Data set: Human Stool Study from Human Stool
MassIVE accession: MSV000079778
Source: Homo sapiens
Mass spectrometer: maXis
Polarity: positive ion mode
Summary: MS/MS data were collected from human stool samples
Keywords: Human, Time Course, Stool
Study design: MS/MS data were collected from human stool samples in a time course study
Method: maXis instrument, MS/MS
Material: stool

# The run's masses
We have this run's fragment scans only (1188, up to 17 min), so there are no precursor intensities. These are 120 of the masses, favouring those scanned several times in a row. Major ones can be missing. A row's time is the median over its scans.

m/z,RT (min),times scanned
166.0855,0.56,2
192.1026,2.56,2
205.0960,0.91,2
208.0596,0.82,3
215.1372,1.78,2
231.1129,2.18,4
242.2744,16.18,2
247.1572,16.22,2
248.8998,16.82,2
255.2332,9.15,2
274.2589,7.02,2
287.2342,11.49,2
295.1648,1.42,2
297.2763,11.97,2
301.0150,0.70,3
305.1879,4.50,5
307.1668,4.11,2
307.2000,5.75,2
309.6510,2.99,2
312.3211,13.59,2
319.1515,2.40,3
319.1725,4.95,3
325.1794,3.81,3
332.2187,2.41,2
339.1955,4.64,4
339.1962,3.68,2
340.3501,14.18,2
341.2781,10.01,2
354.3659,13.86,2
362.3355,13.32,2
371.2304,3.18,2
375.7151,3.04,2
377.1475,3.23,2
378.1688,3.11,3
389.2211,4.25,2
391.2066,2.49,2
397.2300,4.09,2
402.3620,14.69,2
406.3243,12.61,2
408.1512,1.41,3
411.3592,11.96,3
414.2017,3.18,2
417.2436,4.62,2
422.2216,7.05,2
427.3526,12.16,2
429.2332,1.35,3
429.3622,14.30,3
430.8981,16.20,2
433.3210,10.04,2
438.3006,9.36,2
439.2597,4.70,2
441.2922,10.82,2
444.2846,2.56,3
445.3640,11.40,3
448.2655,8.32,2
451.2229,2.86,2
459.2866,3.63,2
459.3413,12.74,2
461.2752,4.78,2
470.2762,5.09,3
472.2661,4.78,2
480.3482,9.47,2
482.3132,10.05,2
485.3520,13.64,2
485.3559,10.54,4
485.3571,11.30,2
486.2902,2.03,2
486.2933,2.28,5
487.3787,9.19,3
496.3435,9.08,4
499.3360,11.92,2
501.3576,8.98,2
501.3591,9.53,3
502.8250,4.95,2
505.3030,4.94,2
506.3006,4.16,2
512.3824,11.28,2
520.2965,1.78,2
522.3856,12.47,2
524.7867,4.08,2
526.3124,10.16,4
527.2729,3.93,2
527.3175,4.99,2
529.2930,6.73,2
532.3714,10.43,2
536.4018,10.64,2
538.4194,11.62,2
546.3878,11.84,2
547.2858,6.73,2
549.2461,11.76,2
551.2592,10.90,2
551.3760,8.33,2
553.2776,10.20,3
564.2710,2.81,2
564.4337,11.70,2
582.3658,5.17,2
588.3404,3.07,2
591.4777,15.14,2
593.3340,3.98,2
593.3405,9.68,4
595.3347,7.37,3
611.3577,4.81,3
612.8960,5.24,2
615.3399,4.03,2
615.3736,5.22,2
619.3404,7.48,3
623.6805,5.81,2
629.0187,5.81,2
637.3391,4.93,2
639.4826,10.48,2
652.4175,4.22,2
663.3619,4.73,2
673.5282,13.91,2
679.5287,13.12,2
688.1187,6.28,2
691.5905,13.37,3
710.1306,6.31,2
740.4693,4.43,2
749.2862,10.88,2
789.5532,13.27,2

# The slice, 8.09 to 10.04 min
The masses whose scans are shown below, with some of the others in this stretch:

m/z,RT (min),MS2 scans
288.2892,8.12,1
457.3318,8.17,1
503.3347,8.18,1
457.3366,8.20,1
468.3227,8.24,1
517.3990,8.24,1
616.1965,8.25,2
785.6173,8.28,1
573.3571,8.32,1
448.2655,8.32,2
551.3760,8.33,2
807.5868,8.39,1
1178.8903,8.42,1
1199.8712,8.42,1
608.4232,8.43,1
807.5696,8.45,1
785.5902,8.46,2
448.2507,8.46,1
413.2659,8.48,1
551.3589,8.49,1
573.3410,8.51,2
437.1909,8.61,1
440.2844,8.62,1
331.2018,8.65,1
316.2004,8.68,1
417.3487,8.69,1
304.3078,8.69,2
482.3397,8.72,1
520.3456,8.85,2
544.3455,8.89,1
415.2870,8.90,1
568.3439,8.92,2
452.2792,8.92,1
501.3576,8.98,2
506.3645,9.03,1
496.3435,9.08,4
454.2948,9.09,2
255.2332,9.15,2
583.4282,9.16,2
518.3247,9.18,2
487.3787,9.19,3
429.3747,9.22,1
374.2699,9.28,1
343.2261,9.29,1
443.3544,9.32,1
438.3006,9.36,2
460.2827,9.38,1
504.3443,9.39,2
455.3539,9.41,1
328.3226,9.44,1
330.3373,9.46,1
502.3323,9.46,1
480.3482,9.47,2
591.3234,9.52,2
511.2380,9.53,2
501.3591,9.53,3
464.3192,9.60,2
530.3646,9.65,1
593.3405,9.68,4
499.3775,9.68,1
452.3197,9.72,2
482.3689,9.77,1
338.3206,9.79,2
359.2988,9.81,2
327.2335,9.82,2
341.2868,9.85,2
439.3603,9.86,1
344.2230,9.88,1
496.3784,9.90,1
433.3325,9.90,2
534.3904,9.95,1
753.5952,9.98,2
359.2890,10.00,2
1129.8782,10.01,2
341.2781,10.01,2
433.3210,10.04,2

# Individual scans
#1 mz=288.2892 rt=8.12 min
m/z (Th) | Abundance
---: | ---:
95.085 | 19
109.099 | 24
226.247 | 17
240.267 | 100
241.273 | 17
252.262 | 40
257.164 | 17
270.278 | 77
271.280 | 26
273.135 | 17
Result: The ion is C17H38NO2+. Some main peaks are unassigned, so the spectrum may be mixed.

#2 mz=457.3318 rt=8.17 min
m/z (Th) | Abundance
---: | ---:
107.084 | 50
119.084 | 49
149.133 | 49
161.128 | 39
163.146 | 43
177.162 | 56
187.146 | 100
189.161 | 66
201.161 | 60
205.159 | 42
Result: The ion is C29H45O4+. Estimated probability 0.99.
Peak assignments: 107.084 C8H11+ | 119.084 C9H11+ | 149.133 C11H17+ | 163.146 C12H19+ | 177.162 C13H21+ | 187.146 C14H19+ | 201.161 C15H21+ | 205.159 C14H21O+

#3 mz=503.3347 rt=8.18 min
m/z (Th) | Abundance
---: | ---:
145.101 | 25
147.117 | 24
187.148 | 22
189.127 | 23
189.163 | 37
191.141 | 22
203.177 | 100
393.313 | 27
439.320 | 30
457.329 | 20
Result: Tentatively Medicagenic acid, CC1(C)CCC2(C(=O)O)CCC3(C)C(=CCC4C5(C)CC(O)C(O)C(C)(C(=O)O)C5CCC43C)C2C1 (C30H46O6, [M+H]+). Estimated probability 0.67. Likely class: Prenol lipids.
Ranked candidates for C30H46O6 [M+H]+: Medicagenic acid, CC1(C)CCC2(C(=O)O)CCC3(C)C(=CCC4C5(C)CC(O)C(O)C(C)(C(=O)O)C5CCC43C)C2C1 0.67 | other 0.33
Peak assignments: 145.101 C11H13+ | 147.117 C11H15+ | 187.148 C14H19+ | 189.127 C13H17O+ | 189.163 C14H21+ | 191.141 C13H19O+ | 203.177 C15H23+ | 393.313 C28H41O+ (loss of C2H6O5) | 439.320 C29H43O3+ (loss of CH2O2 + H2O) | 457.329 C29H45O4+ (loss of CH2O2)

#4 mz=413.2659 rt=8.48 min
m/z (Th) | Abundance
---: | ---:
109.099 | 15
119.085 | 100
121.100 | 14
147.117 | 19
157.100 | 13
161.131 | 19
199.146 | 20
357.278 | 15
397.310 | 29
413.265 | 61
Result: Best ion formula, uncertain: C24H38NaO4+. Estimated probability 0.84.
Ranked candidates for C24H38O4 [M+Na]+: Apocholic acid, CC(CCC(=O)O)C1CCC2=C3CCC4CC(O)CCC4(C)C3CC(O)C21C 0.47 | other 0.53
Peak assignments: 147.117 C11H15+ | 413.265 C24H38NaO4+ precursor

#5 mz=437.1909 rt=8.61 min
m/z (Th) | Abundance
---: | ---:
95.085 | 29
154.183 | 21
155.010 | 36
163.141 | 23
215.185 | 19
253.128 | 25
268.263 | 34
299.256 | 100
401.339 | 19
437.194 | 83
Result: Best ion formula, uncertain: C24H30NaO6+. A better scan would help confirm this. Some main peaks are unassigned, so the spectrum may be mixed.

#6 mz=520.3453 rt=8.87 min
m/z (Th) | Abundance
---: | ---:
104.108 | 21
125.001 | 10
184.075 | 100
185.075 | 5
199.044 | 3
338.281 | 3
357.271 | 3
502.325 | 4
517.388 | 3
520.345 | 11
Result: Ion C26H51NO7P+, likely [M+H]+ of C26H50NO7P; structure open. Estimated probability 0.93.
Peak assignments: 104.108 C5H14NO+ | 125.001 C2H6O4P+ | 520.345 C26H51NO7P+ precursor

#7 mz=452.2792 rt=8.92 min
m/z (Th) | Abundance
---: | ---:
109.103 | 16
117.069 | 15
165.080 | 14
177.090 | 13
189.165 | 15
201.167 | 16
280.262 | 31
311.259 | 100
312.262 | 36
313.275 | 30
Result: Tentatively the lipid LPE 16:1 (C21H42NO7P, [M+H]+). Estimated probability 0.56.
Peak assignments: 109.103 C8H13+ | 117.069 C9H9+ | 177.090 C11H13O2+ | 189.165 C14H21+ | 280.262 C18H34NO+ (loss of C3H9O6P) | 311.259 C19H35O3+ (loss of C2H8NO4P) | 313.275 C19H37O3+ (loss of C2H6NO4P)

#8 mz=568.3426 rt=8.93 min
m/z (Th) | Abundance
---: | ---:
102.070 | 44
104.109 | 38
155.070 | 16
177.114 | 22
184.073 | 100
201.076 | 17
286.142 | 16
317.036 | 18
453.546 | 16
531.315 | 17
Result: Tentatively the lipid LPC 22:6 (C30H50NO7P, [M+H]+). Estimated probability 0.59.
Peak assignments: 104.109 C5H14NO+ | 155.070 C8H11O3+ | 184.073 C5H15NO4P+

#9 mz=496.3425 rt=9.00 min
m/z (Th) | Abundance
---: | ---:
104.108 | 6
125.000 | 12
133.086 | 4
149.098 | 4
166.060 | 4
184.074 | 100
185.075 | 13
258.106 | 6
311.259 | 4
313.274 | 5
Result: The ion is C24H51NO7P+. Estimated probability 0.98. Likely class: Glycerophospholipids.
Peak assignments: 104.108 C5H14NO+ | 125.000 C2H6O4P+ | 149.098 C10H13O+ | 313.274 C19H37O3+ (loss of C5H14NO4P)

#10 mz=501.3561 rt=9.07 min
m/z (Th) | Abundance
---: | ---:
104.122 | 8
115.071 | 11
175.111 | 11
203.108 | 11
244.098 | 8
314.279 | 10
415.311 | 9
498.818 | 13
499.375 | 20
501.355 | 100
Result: Best ion formula, uncertain: C31H49O5+. A better scan would help confirm this.

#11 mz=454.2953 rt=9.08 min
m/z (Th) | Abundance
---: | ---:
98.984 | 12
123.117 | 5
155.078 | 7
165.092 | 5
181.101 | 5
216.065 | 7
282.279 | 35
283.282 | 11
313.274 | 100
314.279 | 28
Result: Probably LPE 16:0, C21H44NO7P, as [M+H]+. Estimated probability 0.79.
Peak assignments: 98.984 H4O4P+ | 123.117 C9H15+ | 165.092 C10H13O2+ | 181.101 C14H13+ | 282.279 C18H36NO+ (loss of C3H9O6P) | 313.274 C19H37O3+ (loss of C2H8NO4P)

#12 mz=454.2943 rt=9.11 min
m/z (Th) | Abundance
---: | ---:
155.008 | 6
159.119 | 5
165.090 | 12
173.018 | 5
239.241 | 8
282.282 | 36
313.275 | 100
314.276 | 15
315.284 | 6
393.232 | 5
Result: Probably LPE 16:0, C21H44NO7P, as [M+H]+. Estimated probability 0.78.
Peak assignments: 165.090 C10H13O2+ | 282.282 C18H36NO+ (loss of C3H9O6P) | 313.275 C19H37O3+ (loss of C2H8NO4P)

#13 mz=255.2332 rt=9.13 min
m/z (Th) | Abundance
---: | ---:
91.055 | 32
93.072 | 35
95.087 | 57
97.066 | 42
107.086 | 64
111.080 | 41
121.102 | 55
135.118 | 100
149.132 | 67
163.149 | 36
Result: The ion is C16H31O2+. Estimated probability 1.00. Likely class: Fatty Acyls.
Peak assignments: 91.055 C7H7+ | 95.087 C7H11+ (loss of C9H20O2) | 97.066 C6H9O+ (loss of C10H22O) | 107.086 C8H11+ | 111.080 C7H11O+ (loss of C9H20O) | 121.102 C9H13+ | 135.118 C10H15+

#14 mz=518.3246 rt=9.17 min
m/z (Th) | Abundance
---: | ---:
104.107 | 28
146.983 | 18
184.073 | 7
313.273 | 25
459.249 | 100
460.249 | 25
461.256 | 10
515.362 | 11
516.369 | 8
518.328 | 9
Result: [M+Na]+ of LPC 16:0, C24H50NO7P. Estimated probability 0.91.
Peak assignments: 104.107 C5H14NO+ | 313.273 C19H37O3+ | 459.249 C21H41NaO7P+ (loss of C3H9N) | 518.328 C24H50NNaO7P+ precursor

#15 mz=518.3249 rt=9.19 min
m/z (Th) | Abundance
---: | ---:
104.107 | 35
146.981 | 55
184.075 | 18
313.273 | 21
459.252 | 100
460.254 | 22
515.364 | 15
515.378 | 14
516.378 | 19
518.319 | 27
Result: Tentatively the lipid LPC 16:0 (C24H50NO7P, [M+Na]+). Estimated probability 0.61.
Peak assignments: 104.107 C5H14NO+ | 146.981 C2H5NaO4P+ | 313.273 C19H37O3+ | 459.252 C21H41NaO7P+ (loss of C3H9N) | 518.319 C24H50NNaO7P+ precursor

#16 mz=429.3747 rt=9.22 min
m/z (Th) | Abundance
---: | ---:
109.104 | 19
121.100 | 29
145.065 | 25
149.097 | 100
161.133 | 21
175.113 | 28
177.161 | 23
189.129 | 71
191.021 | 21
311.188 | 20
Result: Best ion formula, uncertain: C29H49O2+. A better scan would help confirm this. Some main peaks are unassigned, so the spectrum may be mixed.

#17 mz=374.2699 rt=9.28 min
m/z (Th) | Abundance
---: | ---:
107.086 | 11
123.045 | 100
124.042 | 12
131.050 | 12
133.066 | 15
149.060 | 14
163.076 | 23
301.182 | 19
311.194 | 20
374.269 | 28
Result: Best ion formula, uncertain: C23H36NO3+. Estimated probability 0.52.
Peak assignments: 107.086 C8H11+ | 123.045 C7H7O2+ | 131.050 C9H7O+ | 133.066 C9H9O+ | 149.060 C9H9O2+ | 163.076 C10H11O2+ | 301.182 C19H25O3+ (loss of C4H11N) | 374.269 C23H36NO3+ precursor

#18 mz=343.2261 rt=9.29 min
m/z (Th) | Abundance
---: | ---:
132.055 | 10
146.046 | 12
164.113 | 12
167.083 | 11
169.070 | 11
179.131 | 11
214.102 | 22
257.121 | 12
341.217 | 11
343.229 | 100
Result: Best ion formula, uncertain: C22H31O3+. A better scan would help confirm this. Some main peaks are unassigned, so the spectrum may be mixed.

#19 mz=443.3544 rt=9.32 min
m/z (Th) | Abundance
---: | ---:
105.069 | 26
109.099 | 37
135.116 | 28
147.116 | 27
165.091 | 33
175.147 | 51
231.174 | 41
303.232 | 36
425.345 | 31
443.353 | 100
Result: Best ion formula, uncertain: C29H47O3+. Estimated probability 0.56.
Peak assignments: 105.069 C8H9+ | 135.116 C10H15+ | 147.116 C11H15+ | 165.091 C10H13O2+ | 175.147 C13H19+ | 231.174 C16H23O+ | 303.232 C20H31O2+ (loss of C9H16O) | 425.345 C29H45O2+ (loss of H2O) | 443.353 C29H47O3+ precursor

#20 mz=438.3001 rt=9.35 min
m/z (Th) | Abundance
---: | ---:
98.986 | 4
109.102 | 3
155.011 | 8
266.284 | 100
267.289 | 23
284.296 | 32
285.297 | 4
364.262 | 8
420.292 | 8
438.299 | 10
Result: Ion C21H45NO6P+, likely [M+H]+ of C21H44NO6P; structure open. Estimated probability 0.97. Likely class: Glycerophospholipids.
Peak assignments: 266.284 C18H36N+ (loss of C3H9O6P) | 284.296 C18H38NO+ (loss of C3H7O5P) | 364.262 C18H39NO4P+ (loss of C3H6O2) | 420.292 C21H43NO5P+ (loss of H2O) | 438.299 C21H45NO6P+ precursor

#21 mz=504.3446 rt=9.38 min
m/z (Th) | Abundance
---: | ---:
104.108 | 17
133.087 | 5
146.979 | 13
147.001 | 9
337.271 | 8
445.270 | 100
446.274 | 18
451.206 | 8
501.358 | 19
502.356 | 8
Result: Tentatively the lipid LPC O-16:0 (C24H52NO6P, [M+Na]+). Estimated probability 0.59.
Peak assignments: 104.108 C5H14NO+ | 445.270 C21H43NaO6P+ (loss of C3H9N)

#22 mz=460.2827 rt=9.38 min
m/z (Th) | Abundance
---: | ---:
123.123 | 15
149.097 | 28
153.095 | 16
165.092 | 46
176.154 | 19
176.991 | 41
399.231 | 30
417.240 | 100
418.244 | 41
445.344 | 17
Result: Elutes with scan 20, and together they fit one molecule, C21H44NO6P, as [M+H]+ there and [M+Na]+ here. The ion is then C21H44NNaO6P+.
Peak assignments: 149.097 C10H13O+ | 165.092 C10H13O2+ | 399.231 C19H37NaO5P+ (loss of C2H7NO) | 417.240 C19H39NaO6P+ (loss of C2H5N)

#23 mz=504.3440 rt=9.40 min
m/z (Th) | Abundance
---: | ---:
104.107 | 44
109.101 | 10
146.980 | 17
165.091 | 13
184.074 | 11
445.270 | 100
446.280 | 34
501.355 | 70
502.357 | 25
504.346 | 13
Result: Tentatively the lipid LPC O-16:0 (C24H52NO6P, [M+Na]+). Estimated probability 0.56.
Peak assignments: 104.107 C5H14NO+ | 109.101 C8H13+ | 165.091 C10H13O2+ | 445.270 C21H43NaO6P+ (loss of C3H9N) | 504.346 C24H52NNaO6P+ precursor

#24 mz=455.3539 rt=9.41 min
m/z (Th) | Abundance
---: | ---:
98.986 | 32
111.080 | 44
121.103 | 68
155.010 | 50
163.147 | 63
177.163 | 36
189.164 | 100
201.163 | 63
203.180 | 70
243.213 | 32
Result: The ion is C30H47O3+. Estimated probability 0.96.
Ranked candidates for C30H46O3 [M+H]+: 3-Hydroxy-11-ursen-28,13-olide, CC1CCC23CCC4(C)C5(C)CCC6C(C)(C)C(O)CCC6(C)C5C=CC4(OC2=O)C3C1C 0.17 | other 0.83
Peak assignments: 111.080 C7H11O+ | 163.147 C12H19+ | 177.163 C13H21+ | 189.164 C14H21+ | 201.163 C15H21+ | 203.180 C15H23+ | 243.213 C18H27+

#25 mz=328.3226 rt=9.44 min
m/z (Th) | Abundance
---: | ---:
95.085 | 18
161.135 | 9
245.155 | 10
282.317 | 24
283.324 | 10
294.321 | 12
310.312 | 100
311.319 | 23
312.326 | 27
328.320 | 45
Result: Best ion formula, uncertain: C20H42NO2+. Estimated probability 0.82.
Peak assignments: 95.085 C7H11+ | 282.317 C19H40N+ (loss of CH2O2) | 310.312 C20H40NO+ (loss of H2O) | 328.320 C20H42NO2+ precursor

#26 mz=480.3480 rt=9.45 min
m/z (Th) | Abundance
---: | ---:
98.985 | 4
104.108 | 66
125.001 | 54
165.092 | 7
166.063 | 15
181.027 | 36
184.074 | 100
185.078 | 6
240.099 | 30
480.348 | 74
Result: The ion is C24H51NO6P+. Estimated probability 1.00. Likely class: Glycerophospholipids.
Peak assignments: 98.985 H4O4P+ | 104.108 C5H14NO+ | 125.001 C2H6O4P+ | 165.092 C10H13O2+ | 166.063 C5H13NO3P+ | 240.099 C8H19NO5P+ | 480.348 C24H51NO6P+ precursor

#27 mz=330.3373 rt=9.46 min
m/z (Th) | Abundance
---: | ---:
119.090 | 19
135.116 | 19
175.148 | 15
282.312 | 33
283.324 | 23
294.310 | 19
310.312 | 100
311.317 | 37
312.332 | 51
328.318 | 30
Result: Best ion formula, uncertain: C20H44NO2+.

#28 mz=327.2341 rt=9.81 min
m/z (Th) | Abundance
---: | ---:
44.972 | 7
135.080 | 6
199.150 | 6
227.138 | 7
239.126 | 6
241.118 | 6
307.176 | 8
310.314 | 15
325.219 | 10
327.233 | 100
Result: Best ion formula, uncertain: C22H31O2+. A better scan would help confirm this.

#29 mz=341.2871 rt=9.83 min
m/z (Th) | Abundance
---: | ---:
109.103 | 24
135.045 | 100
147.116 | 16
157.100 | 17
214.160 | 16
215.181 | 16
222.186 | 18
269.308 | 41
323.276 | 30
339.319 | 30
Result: Best ion formula, uncertain: C24H37O+. Some main peaks are unassigned, so the spectrum may be mixed.

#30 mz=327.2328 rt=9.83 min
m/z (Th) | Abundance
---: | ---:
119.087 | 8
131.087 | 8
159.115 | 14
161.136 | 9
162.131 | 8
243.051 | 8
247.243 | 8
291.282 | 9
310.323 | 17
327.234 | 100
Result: Best ion formula, uncertain: C22H31O2+. A better scan would help confirm this.

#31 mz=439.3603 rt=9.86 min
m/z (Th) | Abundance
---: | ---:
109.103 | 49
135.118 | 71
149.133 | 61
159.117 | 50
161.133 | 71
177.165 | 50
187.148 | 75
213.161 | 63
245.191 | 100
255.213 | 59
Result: Best ion formula, uncertain: C30H47O2+. Estimated probability 0.80.
Peak assignments: 109.103 C8H13+ | 135.118 C10H15+ | 149.133 C11H17+ | 159.117 C12H15+ | 161.133 C12H17+ | 177.165 C13H21+ | 187.148 C14H19+ | 245.191 C17H25O+ (loss of C13H22O) | 255.213 C19H27+ (loss of C11H20O2)

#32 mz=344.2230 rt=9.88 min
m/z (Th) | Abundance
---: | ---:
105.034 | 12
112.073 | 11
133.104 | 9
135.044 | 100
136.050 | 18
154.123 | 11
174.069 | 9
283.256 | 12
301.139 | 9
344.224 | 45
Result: Best ion formula, uncertain: C21H30NO3+. Estimated probability 0.88.
Peak assignments: 105.034 C7H5O+ | 135.044 C8H7O2+ | 154.123 C9H16NO+ (loss of C12H14O2) | 344.224 C21H30NO3+ precursor

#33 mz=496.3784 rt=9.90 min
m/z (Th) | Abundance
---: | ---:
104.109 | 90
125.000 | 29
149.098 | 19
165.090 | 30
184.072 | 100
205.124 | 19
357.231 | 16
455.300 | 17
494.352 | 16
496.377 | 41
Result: Best ion formula, uncertain: C25H55NO6P+. A better scan would help confirm this.

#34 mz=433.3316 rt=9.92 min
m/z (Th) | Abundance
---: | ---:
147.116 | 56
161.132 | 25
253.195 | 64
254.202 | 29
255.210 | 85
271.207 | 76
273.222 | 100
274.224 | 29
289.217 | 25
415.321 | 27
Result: Ion C27H45O4+, likely [M+H]+ of C27H44O4; structure open. Estimated probability 0.81.
Peak assignments: 147.116 C11H15+ | 161.132 C12H17+ | 255.210 C19H27+ (loss of C8H18O4) | 271.207 C19H27O+ (loss of C8H18O3) | 273.222 C19H29O+ (loss of C8H16O3) | 289.217 C19H29O2+ (loss of C8H16O2) | 415.321 C27H43O3+ (loss of H2O)

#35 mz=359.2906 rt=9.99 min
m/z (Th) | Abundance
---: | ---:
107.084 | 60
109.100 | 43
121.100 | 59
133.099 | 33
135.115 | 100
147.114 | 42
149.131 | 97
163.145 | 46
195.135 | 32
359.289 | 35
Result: Tentatively Lithocholic acid, CC(CCC(=O)O)C1CCC2C3CCC4CC(O)CCC4(C)C3CCC12C or a related isomer (C24H40O3, [M+H-H2O]+). A better scan would help confirm this. Estimated probability 0.58.
Ranked candidates: Lithocholic acid, CC(CCC(=O)O)C1CCC2C3CCC4CC(O)CCC4(C)C3CCC12C as [M+H-H2O]+ 0.30 | CC(CCC(=O)O)C1CCC2C3C=CC4CCCCC4(C)C3CCC12C as [M+H]+ 0.04 | CC(CCC(=O)O)C1CCC2C3CCC4CCCC(O)C4(C)C3CCC12C as [M+H-H2O]+ 0.03 | other 0.63
Peak assignments: 107.084 C8H11+ | 109.100 C8H13+ | 121.100 C9H13+ | 135.115 C10H15+ | 149.131 C11H17+

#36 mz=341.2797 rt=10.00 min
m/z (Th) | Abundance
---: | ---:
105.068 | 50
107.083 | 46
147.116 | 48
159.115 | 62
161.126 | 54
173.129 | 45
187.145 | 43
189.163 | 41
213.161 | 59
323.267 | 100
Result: Elutes with scan 35, and the two masses fit one molecule, C24H40O3, as [M+H-H2O]+ there and [M+H-2H2O]+ here. The ion is then C24H37O+.

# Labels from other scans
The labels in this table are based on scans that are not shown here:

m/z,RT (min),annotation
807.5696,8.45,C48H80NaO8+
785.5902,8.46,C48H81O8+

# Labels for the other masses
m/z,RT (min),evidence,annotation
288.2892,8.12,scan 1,probably C17H38NO2+ (the spectrum may be mixed)
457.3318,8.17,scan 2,C29H45O4+
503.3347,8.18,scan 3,"tentatively Medicagenic acid, C30H46O6 [M+H]+"
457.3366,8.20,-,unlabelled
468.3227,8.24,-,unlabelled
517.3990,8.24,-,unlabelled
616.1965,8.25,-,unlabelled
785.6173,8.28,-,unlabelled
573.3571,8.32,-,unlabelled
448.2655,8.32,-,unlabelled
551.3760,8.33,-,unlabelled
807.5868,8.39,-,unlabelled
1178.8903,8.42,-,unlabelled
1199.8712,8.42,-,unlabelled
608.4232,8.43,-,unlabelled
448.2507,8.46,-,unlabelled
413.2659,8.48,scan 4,tentatively C24H38NaO4+
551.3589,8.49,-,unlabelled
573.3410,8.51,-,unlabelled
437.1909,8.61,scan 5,tentatively C24H30NaO6+ (the spectrum may be mixed)
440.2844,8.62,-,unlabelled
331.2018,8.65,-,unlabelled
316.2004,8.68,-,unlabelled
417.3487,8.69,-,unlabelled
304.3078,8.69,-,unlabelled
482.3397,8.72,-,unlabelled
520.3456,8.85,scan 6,probably C26H50NO7P [M+H]+
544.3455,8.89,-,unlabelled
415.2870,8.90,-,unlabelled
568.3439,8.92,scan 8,"tentatively LPC 22:6, C30H50NO7P [M+H]+"
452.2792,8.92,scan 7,"tentatively LPE 16:1, C21H42NO7P [M+H]+"
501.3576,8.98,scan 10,tentatively C31H49O5+
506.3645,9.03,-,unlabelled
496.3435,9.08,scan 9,C24H51NO7P+
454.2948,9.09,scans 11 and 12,"likely LPE 16:0, C21H44NO7P [M+H]+"
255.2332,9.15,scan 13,C16H31O2+
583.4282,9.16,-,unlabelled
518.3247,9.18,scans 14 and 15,"LPC 16:0, C24H50NO7P [M+Na]+"
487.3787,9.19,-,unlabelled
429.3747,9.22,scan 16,tentatively C29H49O2+ (the spectrum may be mixed)
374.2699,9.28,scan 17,tentatively C23H36NO3+
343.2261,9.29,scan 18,tentatively C22H31O3+ (the spectrum may be mixed)
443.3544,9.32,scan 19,tentatively C29H47O3+
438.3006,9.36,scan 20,probably C21H44NO6P [M+H]+
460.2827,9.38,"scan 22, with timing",probably [M+Na]+ of the molecule that gives 438.3006 (C21H44NO6P)
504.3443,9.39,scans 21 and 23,"tentatively LPC O-16:0, C24H52NO6P [M+Na]+"
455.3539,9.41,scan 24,C30H47O3+
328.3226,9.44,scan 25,tentatively C20H42NO2+
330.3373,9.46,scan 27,tentatively C20H44NO2+
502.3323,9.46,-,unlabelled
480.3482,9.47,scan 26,C24H51NO6P+
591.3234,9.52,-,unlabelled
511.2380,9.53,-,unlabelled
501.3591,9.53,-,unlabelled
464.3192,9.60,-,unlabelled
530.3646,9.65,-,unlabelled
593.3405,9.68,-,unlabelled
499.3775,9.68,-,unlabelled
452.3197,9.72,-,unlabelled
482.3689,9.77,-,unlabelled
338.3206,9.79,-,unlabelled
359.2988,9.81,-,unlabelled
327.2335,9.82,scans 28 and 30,tentatively C22H31O2+
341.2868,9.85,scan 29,tentatively C24H37O+ (the spectrum may be mixed)
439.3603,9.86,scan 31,tentatively C30H47O2+
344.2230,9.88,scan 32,tentatively C21H30NO3+
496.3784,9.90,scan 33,tentatively C25H55NO6P+
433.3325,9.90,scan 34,probably C27H44O4 [M+H]+
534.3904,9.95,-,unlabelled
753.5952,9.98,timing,probably [2M+H]+ of the molecule that gives 359.2890 (tentatively Lithocholic acid or an isomer)
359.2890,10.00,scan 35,"tentatively Lithocholic acid or an isomer, C24H40O3 [M+H-H2O]+"
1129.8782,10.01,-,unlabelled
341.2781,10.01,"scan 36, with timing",probably [M+H-2H2O]+ of the molecule that gives 359.2890 (tentatively Lithocholic acid or an isomer)
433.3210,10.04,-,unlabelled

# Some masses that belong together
- At 9.36 min, 2 masses probably come from one molecule, C21H44NO6P: 438.3006 [M+H]+ and 460.2827 [M+Na]+.
- At 10.00 min, 3 masses probably come from one molecule, tentatively Lithocholic acid or an isomer (C24H40O3): 359.2890 [M+H-H2O]+, 341.2781 [M+H-2H2O]+ and 753.5952 [2M+H]+.